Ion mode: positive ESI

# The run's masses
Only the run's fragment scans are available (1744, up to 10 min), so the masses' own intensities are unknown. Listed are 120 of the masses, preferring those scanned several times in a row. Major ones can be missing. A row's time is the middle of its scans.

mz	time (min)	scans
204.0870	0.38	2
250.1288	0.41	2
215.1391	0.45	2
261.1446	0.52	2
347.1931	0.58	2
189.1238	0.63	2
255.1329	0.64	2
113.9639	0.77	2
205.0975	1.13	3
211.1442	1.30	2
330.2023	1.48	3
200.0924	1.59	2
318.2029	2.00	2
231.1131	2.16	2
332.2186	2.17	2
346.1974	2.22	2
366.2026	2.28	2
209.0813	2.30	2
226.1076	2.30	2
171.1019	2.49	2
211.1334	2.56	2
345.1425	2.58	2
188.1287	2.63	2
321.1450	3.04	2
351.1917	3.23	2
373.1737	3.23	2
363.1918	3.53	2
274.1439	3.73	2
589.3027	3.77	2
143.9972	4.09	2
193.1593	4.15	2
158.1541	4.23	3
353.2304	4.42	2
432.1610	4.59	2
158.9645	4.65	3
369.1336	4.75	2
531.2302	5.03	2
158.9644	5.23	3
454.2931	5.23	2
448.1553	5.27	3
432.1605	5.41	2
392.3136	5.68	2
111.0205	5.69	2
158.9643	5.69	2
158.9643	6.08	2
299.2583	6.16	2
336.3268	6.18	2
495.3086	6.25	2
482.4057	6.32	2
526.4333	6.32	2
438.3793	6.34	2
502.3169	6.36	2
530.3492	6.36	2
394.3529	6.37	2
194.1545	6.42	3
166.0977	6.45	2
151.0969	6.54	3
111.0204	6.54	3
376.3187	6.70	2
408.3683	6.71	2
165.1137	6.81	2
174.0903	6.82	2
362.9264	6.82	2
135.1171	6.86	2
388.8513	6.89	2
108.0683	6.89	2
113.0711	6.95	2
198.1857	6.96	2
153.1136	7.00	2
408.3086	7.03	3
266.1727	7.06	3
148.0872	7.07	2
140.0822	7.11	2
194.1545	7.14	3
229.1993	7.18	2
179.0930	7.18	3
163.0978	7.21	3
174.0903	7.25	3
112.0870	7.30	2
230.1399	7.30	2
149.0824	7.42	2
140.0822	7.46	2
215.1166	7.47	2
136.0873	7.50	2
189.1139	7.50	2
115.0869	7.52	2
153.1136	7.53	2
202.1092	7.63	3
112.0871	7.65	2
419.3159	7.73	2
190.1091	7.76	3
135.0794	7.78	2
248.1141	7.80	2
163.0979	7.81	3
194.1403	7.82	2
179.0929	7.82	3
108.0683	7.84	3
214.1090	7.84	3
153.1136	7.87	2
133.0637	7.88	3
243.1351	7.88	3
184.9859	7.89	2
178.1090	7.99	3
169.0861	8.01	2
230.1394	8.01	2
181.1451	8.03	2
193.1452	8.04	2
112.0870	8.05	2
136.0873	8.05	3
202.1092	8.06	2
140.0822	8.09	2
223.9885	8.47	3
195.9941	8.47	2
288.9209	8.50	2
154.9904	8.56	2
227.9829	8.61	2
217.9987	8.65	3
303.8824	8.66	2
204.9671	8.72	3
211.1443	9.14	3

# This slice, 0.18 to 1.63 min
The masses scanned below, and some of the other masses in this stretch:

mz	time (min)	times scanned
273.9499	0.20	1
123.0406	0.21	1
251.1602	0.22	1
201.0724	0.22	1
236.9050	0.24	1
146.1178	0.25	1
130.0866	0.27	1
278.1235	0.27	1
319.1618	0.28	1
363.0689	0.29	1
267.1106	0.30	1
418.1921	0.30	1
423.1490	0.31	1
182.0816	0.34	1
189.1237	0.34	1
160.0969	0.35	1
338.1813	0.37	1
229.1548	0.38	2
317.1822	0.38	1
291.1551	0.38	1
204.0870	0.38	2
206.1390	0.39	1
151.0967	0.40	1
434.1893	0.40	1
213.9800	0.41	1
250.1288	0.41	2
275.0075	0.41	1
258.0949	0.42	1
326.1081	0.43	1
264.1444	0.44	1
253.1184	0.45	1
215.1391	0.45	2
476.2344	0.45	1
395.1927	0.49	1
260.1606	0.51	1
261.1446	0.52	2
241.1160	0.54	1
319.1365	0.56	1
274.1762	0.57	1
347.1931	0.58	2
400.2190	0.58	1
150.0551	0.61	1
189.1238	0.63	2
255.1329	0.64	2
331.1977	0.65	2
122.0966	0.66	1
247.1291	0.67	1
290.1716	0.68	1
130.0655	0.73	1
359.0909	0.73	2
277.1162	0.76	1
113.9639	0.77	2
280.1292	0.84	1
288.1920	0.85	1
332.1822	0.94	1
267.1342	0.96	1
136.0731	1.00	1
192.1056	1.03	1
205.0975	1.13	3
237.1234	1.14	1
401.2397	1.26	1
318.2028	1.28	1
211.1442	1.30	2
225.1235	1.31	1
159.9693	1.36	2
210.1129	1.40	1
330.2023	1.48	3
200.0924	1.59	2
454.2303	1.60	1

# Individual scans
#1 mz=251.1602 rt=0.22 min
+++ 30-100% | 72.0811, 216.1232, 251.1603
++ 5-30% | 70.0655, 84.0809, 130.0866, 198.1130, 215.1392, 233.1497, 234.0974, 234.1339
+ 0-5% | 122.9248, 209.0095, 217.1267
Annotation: Ion C10H23N2O5+, likely [M+H]+ of C10H22N2O5; structure open.
Structure candidates for C10H22N2O5 [M+H]+, most likely first:
NCCCCNCC(=O)C(O)C(O)C(O)CO (in silico) (5%)
NCCCCNC1C(O)OC(CO)C(O)C1O (in silico) (4%)
NCCCCNCC1(O)OC(CO)C(O)C1O (in silico) (4%)
NCCCCNC(C=O)C(O)C(O)C(O)CO (in silico) (3%)
none of these (84%)
Fragment ions:
70.0655 C4H8N+
72.0811 C4H10N+
84.0809 C5H10N+
130.0866 C6H12NO2+
198.1130 C10H16NO3+ (loss of 2 H2O + NH3)
215.1392 C10H19N2O3+ (loss of 2 H2O)
216.1232 C10H18NO4+ (loss of H2O + NH3)
233.1497 C10H21N2O4+ (loss of H2O)
234.1339 C10H20NO5+ (loss of NH3)
251.1603 C10H23N2O5+ (precursor)

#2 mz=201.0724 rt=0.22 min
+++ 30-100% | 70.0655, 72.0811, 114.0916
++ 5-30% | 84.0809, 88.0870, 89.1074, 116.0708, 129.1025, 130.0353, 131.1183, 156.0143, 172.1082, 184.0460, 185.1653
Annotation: Precursor loses NH3 to 184.0460.

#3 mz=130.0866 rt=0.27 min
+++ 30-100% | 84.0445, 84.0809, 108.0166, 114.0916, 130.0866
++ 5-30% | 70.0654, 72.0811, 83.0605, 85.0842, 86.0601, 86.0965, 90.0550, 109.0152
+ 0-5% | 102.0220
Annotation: Ion C6H12NO2+, likely [M+H]+ of C6H11NO2; structure open.
Structure candidates for C6H11NO2 [M+H]+, most likely first:
Pipecolic acid, O=C(O)C1CCCCN1 (8%)
2-iminohexanoic acid, CCCCC(=N)C(=O)O (4%)
none of these (88%)
Fragment ions:
70.0654 C4H8N+ (loss of C2H4O2)
72.0811 C4H10N+ (loss of C2H2O2)
84.0445 C4H6NO+ (loss of C2H6O)
84.0809 C5H10N+ (loss of CH2O2)
86.0601 C4H8NO+ (loss of C2H4O)
86.0965 C5H12N+ (loss of CO2)
90.0550 C3H8NO2+ (loss of C3H4)
130.0866 C6H12NO2+ (precursor)

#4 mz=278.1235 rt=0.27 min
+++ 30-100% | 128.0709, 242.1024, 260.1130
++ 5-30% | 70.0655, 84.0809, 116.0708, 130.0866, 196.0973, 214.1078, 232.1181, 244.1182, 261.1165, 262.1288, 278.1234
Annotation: Ion C11H20NO7+, likely [M+H]+ of C11H19NO7; structure open. Class: Carboxylic acids and derivatives.
Structure candidates for C11H19NO7 [M+H]+, most likely first:
N-(1-Deoxy-1-fructosyl)proline, O=C(O)C1CCCN1CC1(O)OC(CO)C(O)C1O (26%)
O=C(O)C1CCCN1CC1(O)OCC(O)C(O)C1O (16%)
O=C(OCC1OC(O)C(O)C(O)C1O)C1CCCN1 (4%)
O=CC(O)C(O)C(O)C(O)CN1CCCC1C(=O)O (in silico) (4%)
none of these (50%)
Fragment ions:
70.0655 C4H8N+
84.0809 C5H10N+
116.0708 C5H10NO2+
128.0709 C6H10NO2+
130.0866 C6H12NO2+
196.0973 C10H14NO3+
214.1078 C10H16NO4+ (loss of CH2O2 + H2O)
232.1181 C10H18NO5+ (loss of CH2O2)
242.1024 C11H16NO5+ (loss of 2 H2O)
260.1130 C11H18NO6+ (loss of H2O)
278.1234 C11H20NO7+ (precursor)

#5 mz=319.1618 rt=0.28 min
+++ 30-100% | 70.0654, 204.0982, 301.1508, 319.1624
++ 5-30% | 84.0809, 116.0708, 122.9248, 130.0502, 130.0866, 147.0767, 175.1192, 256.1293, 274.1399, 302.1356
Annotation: Ion C12H23N4O6+, likely [M+H]+ of C12H22N4O6; structure open. Class: Carboxylic acids and derivatives.
Structure candidates for C12H22N4O6 [M+H]+, most likely first:
N=C(NCCCC(N)C(=O)O)NC(CCCC(=O)O)C(=O)O (16%)
Imidazolone A, NC(CCCN=C1NC(=O)C(CC(O)C(O)CO)N1)C(=O)O (7%)
N=C1NC(=O)C(CC(O)C(O)CO)N1CCCC(N)C(=O)O (4%)
none of these (73%)
Fragment ions:
70.0654 C4H8N+
84.0809 C5H10N+
116.0708 C5H10NO2+
130.0502 C5H8NO3+
130.0866 C6H12NO2+
147.0767 C5H11N2O3+
175.1192 C6H15N4O2+
204.0982 C7H14N3O4+
256.1293 C11H18N3O4+ (loss of CH5NO2)
274.1399 C11H20N3O5+ (loss of CH3NO)
301.1508 C12H21N4O5+ (loss of H2O)
302.1356 C12H20N3O6+ (loss of NH3)
319.1624 C12H23N4O6+ (precursor)

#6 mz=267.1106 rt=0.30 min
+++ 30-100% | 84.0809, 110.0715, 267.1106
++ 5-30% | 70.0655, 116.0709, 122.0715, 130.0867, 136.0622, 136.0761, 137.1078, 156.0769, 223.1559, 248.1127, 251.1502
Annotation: Low-mass fragments fit 156.0769 C6H10N3O2+, 137.1078 C8H13N2+, 136.0761 C8H10NO+, 136.0622 C5H6N5+, 130.0867 C6H12NO2+, 122.0715 C6H8N3+, 116.0709 C5H10NO2+, 110.0715 C5H8N3+, 84.0809 C5H10N+, 70.0655 C4H8N+. Commonly read as 136.0761 (tyrosine immonium), 136.0622 (protonated adenine), 110.0715 (histidine immonium), though other structures fit.

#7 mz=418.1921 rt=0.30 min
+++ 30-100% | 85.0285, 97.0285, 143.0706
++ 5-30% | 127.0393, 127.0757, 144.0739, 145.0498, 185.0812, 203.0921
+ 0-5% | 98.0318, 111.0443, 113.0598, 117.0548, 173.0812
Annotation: Level 3: related to the [M+NH4]+ ion of Palatinose, OCC1OC(OCC2OC(O)(CO)C(O)C2O)C(O)C(O)C1O, with +C3H6O (+58.0419 Da). Ion C15H32NO12+, neutral C15H28O12. Treat the relationship as a lead only.
Fragment ions:
85.0285 C4H5O2+
97.0285 C5H5O2+
113.0598 C6H9O2+
127.0393 C6H7O3+
127.0757 C7H11O2+
143.0706 C7H11O3+
145.0498 C6H9O4+
173.0812 C8H13O4+
185.0812 C9H13O4+
203.0921 C9H15O5+

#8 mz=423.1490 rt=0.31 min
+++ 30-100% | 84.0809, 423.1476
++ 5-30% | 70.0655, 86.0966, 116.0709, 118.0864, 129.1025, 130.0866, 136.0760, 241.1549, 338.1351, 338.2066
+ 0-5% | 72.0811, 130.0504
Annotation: Appears at about the same time as scan 7, and the two masses fit one molecule, C15H28O12, as [M+NH4]+ there and [M+Na]+ here. Without that clue: Candidate ion formulas, none certain: C22H23N4O3S+ 0.67. Top candidate: [M+H]+ of C22H22N4O3S. If C22H23N4O3S+: assigned product ions: 136.0760 C8H10NO+, 130.0866 C6H12NO2+, 130.0504 C5H8NO3+, 129.1025 C6H13N2O+, 118.0864 C5H12NO2+, 116.0709 C5H10NO2+, 86.0966 C5H12N+, 84.0809 C5H10N+, 72.0811 C4H10N+, 70.0655 C4H8N+.

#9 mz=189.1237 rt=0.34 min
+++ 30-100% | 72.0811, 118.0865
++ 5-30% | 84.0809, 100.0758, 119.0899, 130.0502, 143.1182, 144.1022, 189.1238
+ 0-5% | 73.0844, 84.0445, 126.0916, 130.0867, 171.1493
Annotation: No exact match. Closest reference: Gly-Val, CC(C)C(NC(=O)CN)C(=O)O ([M+H]+ 175.1077), shifted by +14.0157 (+CH2). Formula C8H16N2O3, [M+H]+. Reads as one more CH2 (methylated form or homolog). The link is tentative.
Fragment ions:
72.0811 C4H10N+
84.0445 C4H6NO+
84.0809 C5H10N+
118.0865 C5H12NO2+ (loss of C3H5NO)
130.0867 C6H12NO2+ (loss of C2H5NO)
143.1182 C7H15N2O+ (loss of CH2O2)
144.1022 C7H14NO2+ (loss of CH3NO)
189.1238 C8H17N2O3+ (precursor)

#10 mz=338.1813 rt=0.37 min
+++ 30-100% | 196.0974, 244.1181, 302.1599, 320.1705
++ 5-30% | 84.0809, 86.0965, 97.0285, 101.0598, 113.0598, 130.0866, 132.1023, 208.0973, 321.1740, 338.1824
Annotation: Ion C14H28NO8+, likely [M+H]+ of C14H27NO8; structure open.
Fragment ions:
84.0809 C5H10N+
86.0965 C5H12N+
97.0285 C5H5O2+
101.0598 C5H9O2+
113.0598 C6H9O2+
130.0866 C6H12NO2+
132.1023 C6H14NO2+
208.0973 C11H14NO3+
244.1181 C11H18NO5+
302.1599 C14H24NO6+ (loss of 2 H2O)
320.1705 C14H26NO7+ (loss of H2O)
338.1824 C14H28NO8+ (precursor)

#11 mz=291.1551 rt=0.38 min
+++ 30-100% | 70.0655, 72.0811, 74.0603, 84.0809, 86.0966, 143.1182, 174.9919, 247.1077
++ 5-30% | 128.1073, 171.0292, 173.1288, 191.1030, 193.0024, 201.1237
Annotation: Ion formula probably C12H23N2O6+.
Fragment ions:
70.0655 C4H8N+
72.0811 C4H10N+
74.0603 C3H8NO+
84.0809 C5H10N+
86.0966 C5H12N+
128.1073 C7H14NO+
143.1182 C7H15N2O+
173.1288 C8H17N2O2+
191.1030 C7H15N2O4+
201.1237 C9H17N2O3+ (loss of C3H6O3)

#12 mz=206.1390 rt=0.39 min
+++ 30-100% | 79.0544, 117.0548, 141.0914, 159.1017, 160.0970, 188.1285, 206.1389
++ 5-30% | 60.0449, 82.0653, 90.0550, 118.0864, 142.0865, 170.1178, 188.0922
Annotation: The ion is C9H20NO4+.
Fragment ions:
60.0449 C2H6NO+
79.0544 C6H7+
82.0653 C5H8N+
90.0550 C3H8NO2+
117.0548 C5H9O3+ (loss of C4H11NO)
118.0864 C5H12NO2+ (loss of C4H8O2)
141.0914 C8H13O2+
142.0865 C7H12NO2+
159.1017 C8H15O3+ (loss of CH5NO)
160.0970 C7H14NO3+ (loss of C2H6O)
170.1178 C9H16NO2+ (loss of 2 H2O)
188.1285 C9H18NO3+ (loss of H2O)
206.1389 C9H20NO4+ (precursor)

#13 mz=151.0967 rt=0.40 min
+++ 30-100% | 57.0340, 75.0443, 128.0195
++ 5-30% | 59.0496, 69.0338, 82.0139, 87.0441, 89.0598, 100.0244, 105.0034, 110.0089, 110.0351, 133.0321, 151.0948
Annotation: Ion C6H15O4+, likely [M+H]+ of C6H14O4; structure open.
Fragment ions:
57.0340 C3H5O+
59.0496 C3H7O+ (loss of C3H8O3)
69.0338 C4H5O+
75.0443 C3H7O2+ (loss of C3H8O2)
87.0441 C4H7O2+
89.0598 C4H9O2+ (loss of C2H6O2)

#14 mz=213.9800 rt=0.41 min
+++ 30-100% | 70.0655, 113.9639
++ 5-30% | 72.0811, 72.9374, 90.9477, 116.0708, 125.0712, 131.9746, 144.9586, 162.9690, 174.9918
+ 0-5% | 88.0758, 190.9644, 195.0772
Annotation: Reads as inorganic or metal-containing ion.

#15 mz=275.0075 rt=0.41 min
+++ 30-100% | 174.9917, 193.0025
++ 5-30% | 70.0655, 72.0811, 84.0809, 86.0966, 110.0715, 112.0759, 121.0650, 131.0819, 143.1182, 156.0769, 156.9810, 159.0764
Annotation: Low-mass fragments fit 72.0811 C4H10N+, 70.0655 C4H8N+. Commonly read as 70.0655 (proline immonium), though other structures fit.

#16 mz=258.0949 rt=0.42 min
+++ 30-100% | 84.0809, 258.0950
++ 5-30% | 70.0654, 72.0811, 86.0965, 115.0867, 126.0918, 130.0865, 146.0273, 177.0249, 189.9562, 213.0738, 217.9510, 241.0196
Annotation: The ion is C9H17NNaO6+. This ion alone may not settle the call.
Fragment ions:
70.0654 C4H8N+
72.0811 C4H10N+
84.0809 C5H10N+
86.0965 C5H12N+
126.0918 C7H12NO+
130.0865 C6H12NO2+
213.0738 C8H14NaO5+ (loss of CH3NO)
258.0950 C9H17NNaO6+ (precursor)

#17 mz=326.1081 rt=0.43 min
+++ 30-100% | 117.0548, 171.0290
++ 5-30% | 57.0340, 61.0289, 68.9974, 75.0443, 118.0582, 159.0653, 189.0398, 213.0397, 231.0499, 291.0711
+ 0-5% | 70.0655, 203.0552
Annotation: Ion C11H20NO10+, likely [M+NH4]+ of C11H16O10; structure open.
Fragment ions:
57.0340 C3H5O+
61.0289 C2H5O2+
68.9974 C3HO2+
75.0443 C3H7O2+
117.0548 C5H9O3+
159.0653 C7H11O4+
171.0290 C7H7O5+
189.0398 C7H9O6+
213.0397 C9H9O6+
231.0499 C9H11O7+
291.0711 C11H15O9+ (loss of H2O + NH3)

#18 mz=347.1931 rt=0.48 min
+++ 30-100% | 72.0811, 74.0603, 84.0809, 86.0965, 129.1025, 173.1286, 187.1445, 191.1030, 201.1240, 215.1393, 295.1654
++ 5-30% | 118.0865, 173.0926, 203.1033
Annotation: Ion C14H27N4O6+, likely [M+H]+ of C14H26N4O6; structure open.
Structure candidates for C14H26N4O6 [M+H]+, most likely first:
CC(NC(=O)C(NC(=O)CN)C(C)C)C(=O)NC(C(=O)O)C(C)O (in silico) (6%)
CC(NC(=O)C(NC(=O)C(NC(=O)CN)C(C)C)C(C)O)C(=O)O (in silico) (5%)
none of these (89%)
Fragment ions:
72.0811 C4H10N+
74.0603 C3H8NO+
84.0809 C5H10N+
86.0965 C5H12N+
118.0865 C5H12NO2+
129.1025 C6H13N2O+
173.0926 C7H13N2O3+
173.1286 C8H17N2O2+
187.1445 C9H19N2O2+
191.1030 C7H15N2O4+
201.1240 C9H17N2O3+
203.1033 C8H15N2O4+
215.1393 C10H19N2O3+

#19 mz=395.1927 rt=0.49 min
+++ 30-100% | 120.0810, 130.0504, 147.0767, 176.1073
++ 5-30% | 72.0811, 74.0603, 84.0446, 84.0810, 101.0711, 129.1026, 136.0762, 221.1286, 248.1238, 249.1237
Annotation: Tentatively Thr-Phe-Gln, CC(O)C(N)C(=O)NC(Cc1ccccc1)C(=O)NC(CCC(N)=O)C(=O)O or a related isomer (C18H26N4O6, [M+H]+). Class: Polypeptides.
Fragment ions:
72.0811 C4H10N+
74.0603 C3H8NO+
84.0446 C4H6NO+
84.0810 C5H10N+
101.0711 C4H9N2O+
120.0810 C8H10N+
129.1026 C6H13N2O+
130.0504 C5H8NO3+
136.0762 C8H10NO+
147.0767 C5H11N2O3+
176.1073 C11H14NO+
221.1286 C12H17N2O2+
248.1238 C9H18N3O5+
249.1237 C13H17N2O3+

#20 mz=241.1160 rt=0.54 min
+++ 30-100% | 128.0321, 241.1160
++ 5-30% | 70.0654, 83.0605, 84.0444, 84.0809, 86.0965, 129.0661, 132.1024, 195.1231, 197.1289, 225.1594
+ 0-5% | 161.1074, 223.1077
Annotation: Ion C9H18N2NaO4+, likely [M+Na]+ of C9H18N2O4; structure open.
Fragment ions:
70.0654 C4H8N+
83.0605 C4H7N2+
84.0444 C4H6NO+
84.0809 C5H10N+
86.0965 C5H12N+
128.0321 C3H7NNaO3+
129.0661 C5H9N2O2+
132.1024 C6H14NO2+
241.1160 C9H18N2NaO4+ (precursor)

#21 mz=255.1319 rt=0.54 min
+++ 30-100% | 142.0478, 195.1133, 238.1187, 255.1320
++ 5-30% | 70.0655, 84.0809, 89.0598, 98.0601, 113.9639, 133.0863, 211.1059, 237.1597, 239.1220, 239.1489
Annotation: Ion C10H20N2NaO4+, likely [M+Na]+ of C10H20N2O4; structure open.
Fragment ions:
70.0655 C4H8N+
84.0809 C5H10N+
89.0598 C4H9O2+
98.0601 C5H8NO+
133.0863 C6H13O3+
142.0478 C4H9NNaO3+
195.1133 C10H15N2O2+
211.1059 C8H16N2NaO3+ (loss of C2H4O)
255.1320 C10H20N2NaO4+ (precursor)

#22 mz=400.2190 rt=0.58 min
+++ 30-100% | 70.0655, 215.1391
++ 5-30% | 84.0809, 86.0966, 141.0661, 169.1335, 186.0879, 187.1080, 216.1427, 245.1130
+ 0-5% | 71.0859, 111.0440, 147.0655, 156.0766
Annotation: Ion C17H30N5O6+, likely [M+H]+ of C17H29N5O6; structure open. Class: Polypeptides.
Fragment ions:
70.0655 C4H8N+
71.0859 C5H11+
84.0809 C5H10N+
86.0966 C5H12N+
111.0440 C6H7O2+
141.0661 C6H9N2O2+
147.0655 C6H11O4+
156.0766 C6H10N3O2+
169.1335 C9H17N2O+
186.0879 C7H12N3O3+
187.1080 C8H15N2O3+
215.1391 C10H19N2O3+
245.1130 C10H17N2O5+

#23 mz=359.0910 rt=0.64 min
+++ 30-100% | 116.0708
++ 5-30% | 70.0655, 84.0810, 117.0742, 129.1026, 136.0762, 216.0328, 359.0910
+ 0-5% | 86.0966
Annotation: Ion C14H19N2O7S+, likely [M+H]+ of C14H18N2O7S; structure open. Class: Carboxylic acids and derivatives.
Structure candidates for C14H18N2O7S [M+H]+, most likely first:
NC(Cc1ccc(OS(=O)(=O)O)cc1)C(=O)N1CCCC1C(=O)O (in silico) (21%)
none of these (79%)
Fragment ions:
70.0655 C4H8N+
84.0810 C5H10N+
116.0708 C5H10NO2+
129.1026 C6H13N2O+
136.0762 C8H10NO+
216.0328 C8H10NO4S+
359.0910 C14H19N2O7S+ (precursor)

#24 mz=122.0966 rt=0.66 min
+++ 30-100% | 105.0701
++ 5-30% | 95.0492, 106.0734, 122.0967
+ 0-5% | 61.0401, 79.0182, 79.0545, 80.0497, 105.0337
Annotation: The ion is C8H12N+.
Fragment ions:
79.0545 C6H7+ (loss of C2H5N)
105.0701 C8H9+ (loss of NH3)
122.0967 C8H12N+ (precursor)

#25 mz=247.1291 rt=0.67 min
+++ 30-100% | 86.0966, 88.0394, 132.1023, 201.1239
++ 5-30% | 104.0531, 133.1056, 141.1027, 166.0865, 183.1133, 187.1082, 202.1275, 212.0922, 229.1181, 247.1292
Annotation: Neutral formula C10H18N2O5 ([M+H]+); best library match aspartylleucine, SMILES CC(C)CC(NC(=O)C(N)CC(=O)O)C(=O)O. Stereochemistry is not determined.
Fragment ions:
86.0966 C5H12N+
88.0394 C3H6NO2+
132.1023 C6H14NO2+
141.1027 C7H13N2O+
166.0865 C9H12NO2+
183.1133 C9H15N2O2+ (loss of CH2O2 + H2O)
187.1082 C8H15N2O3+ (loss of C2H4O2)
201.1239 C9H17N2O3+ (loss of CH2O2)
212.0922 C10H14NO4+ (loss of H2O + NH3)
229.1181 C10H17N2O4+ (loss of H2O)
247.1292 C10H19N2O5+ (precursor)

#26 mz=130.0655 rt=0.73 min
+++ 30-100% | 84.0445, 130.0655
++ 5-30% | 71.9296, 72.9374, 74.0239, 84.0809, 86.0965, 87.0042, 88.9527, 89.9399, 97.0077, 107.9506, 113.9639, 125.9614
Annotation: Ion formula probably C9H8N+. The call may need more than this one scan. Much of the strong signal is not assigned to this ion.

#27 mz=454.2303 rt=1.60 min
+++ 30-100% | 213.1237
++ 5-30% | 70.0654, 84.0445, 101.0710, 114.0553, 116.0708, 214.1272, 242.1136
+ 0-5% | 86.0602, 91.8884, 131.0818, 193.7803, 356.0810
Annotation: The ion is C20H32N5O7+.
Fragment ions:
70.0654 C4H8N+
84.0445 C4H6NO+
101.0710 C4H9N2O+
114.0553 C5H8NO2+
116.0708 C5H10NO2+
213.1237 C10H17N2O3+
242.1136 C10H16N3O4+

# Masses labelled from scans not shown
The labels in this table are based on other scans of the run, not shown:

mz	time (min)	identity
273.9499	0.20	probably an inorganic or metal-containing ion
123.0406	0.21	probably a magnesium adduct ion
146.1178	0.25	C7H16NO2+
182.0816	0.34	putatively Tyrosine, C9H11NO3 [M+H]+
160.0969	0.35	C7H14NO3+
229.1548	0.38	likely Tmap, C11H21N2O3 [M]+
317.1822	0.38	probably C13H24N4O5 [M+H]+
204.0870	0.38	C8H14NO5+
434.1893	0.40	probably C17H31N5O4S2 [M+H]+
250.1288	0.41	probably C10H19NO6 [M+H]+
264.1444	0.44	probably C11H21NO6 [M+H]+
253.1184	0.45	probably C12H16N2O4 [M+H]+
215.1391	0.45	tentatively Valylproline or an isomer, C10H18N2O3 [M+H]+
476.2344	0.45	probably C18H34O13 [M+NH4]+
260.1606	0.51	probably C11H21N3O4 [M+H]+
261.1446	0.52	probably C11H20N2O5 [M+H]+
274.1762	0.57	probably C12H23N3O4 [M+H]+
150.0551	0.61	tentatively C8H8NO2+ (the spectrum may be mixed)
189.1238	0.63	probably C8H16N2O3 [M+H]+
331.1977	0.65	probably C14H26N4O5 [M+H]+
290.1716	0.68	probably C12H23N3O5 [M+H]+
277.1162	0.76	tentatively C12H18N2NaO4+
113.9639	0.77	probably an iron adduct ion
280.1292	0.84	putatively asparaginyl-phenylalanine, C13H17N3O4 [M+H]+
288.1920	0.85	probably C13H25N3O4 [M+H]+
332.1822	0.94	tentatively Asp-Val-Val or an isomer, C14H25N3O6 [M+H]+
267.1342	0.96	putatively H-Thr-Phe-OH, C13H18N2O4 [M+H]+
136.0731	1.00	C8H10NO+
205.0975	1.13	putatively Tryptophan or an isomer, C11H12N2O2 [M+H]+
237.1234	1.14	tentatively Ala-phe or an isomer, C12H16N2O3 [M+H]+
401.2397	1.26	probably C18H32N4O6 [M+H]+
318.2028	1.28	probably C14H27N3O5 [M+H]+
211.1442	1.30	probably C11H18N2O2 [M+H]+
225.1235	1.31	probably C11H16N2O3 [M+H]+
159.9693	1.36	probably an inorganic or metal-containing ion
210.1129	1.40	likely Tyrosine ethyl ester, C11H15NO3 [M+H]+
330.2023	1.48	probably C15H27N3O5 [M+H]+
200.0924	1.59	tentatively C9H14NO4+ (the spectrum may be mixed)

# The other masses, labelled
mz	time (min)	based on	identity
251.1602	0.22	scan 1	probably C10H22N2O5 [M+H]+
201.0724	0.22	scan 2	no label
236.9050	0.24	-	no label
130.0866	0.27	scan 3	probably C6H11NO2 [M+H]+
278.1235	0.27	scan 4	probably C11H19NO7 [M+H]+
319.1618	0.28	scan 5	probably C12H22N4O6 [M+H]+
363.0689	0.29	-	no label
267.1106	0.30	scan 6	no label
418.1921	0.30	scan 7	probably C15H28O12 [M+NH4]+
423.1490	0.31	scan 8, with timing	probably [M+Na]+ of the molecule that gives 418.1921 (C15H28O12)
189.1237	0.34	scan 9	probably C8H16N2O3 [M+H]+
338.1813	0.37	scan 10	probably C14H27NO8 [M+H]+
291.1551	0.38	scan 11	tentatively C12H23N2O6+
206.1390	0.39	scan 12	C9H20NO4+
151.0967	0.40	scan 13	probably C6H14O4 [M+H]+
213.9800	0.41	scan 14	probably an inorganic or metal-containing ion
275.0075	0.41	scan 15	no label
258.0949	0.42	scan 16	probably C9H17NNaO6+
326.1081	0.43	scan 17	probably C11H16O10 [M+NH4]+
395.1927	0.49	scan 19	tentatively Thr-Phe-Gln or an isomer, C18H26N4O6 [M+H]+
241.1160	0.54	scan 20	probably C9H18N2O4 [M+Na]+
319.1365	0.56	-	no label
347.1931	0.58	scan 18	probably C14H26N4O6 [M+H]+
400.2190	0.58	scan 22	probably C17H29N5O6 [M+H]+
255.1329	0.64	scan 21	probably C10H20N2O4 [M+Na]+
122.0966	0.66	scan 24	C8H12N+
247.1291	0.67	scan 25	putatively aspartylleucine or an isomer, C10H18N2O5 [M+H]+
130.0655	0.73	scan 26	tentatively C9H8N+ (the spectrum may be mixed)
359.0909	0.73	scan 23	probably C14H18N2O7S [M+H]+
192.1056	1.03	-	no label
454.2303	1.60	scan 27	C20H32N5O7+

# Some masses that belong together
- At 0.30 min, 2 masses probably come from one molecule, C15H28O12: 418.1921 [M+NH4]+ and 423.1490 [M+Na]+.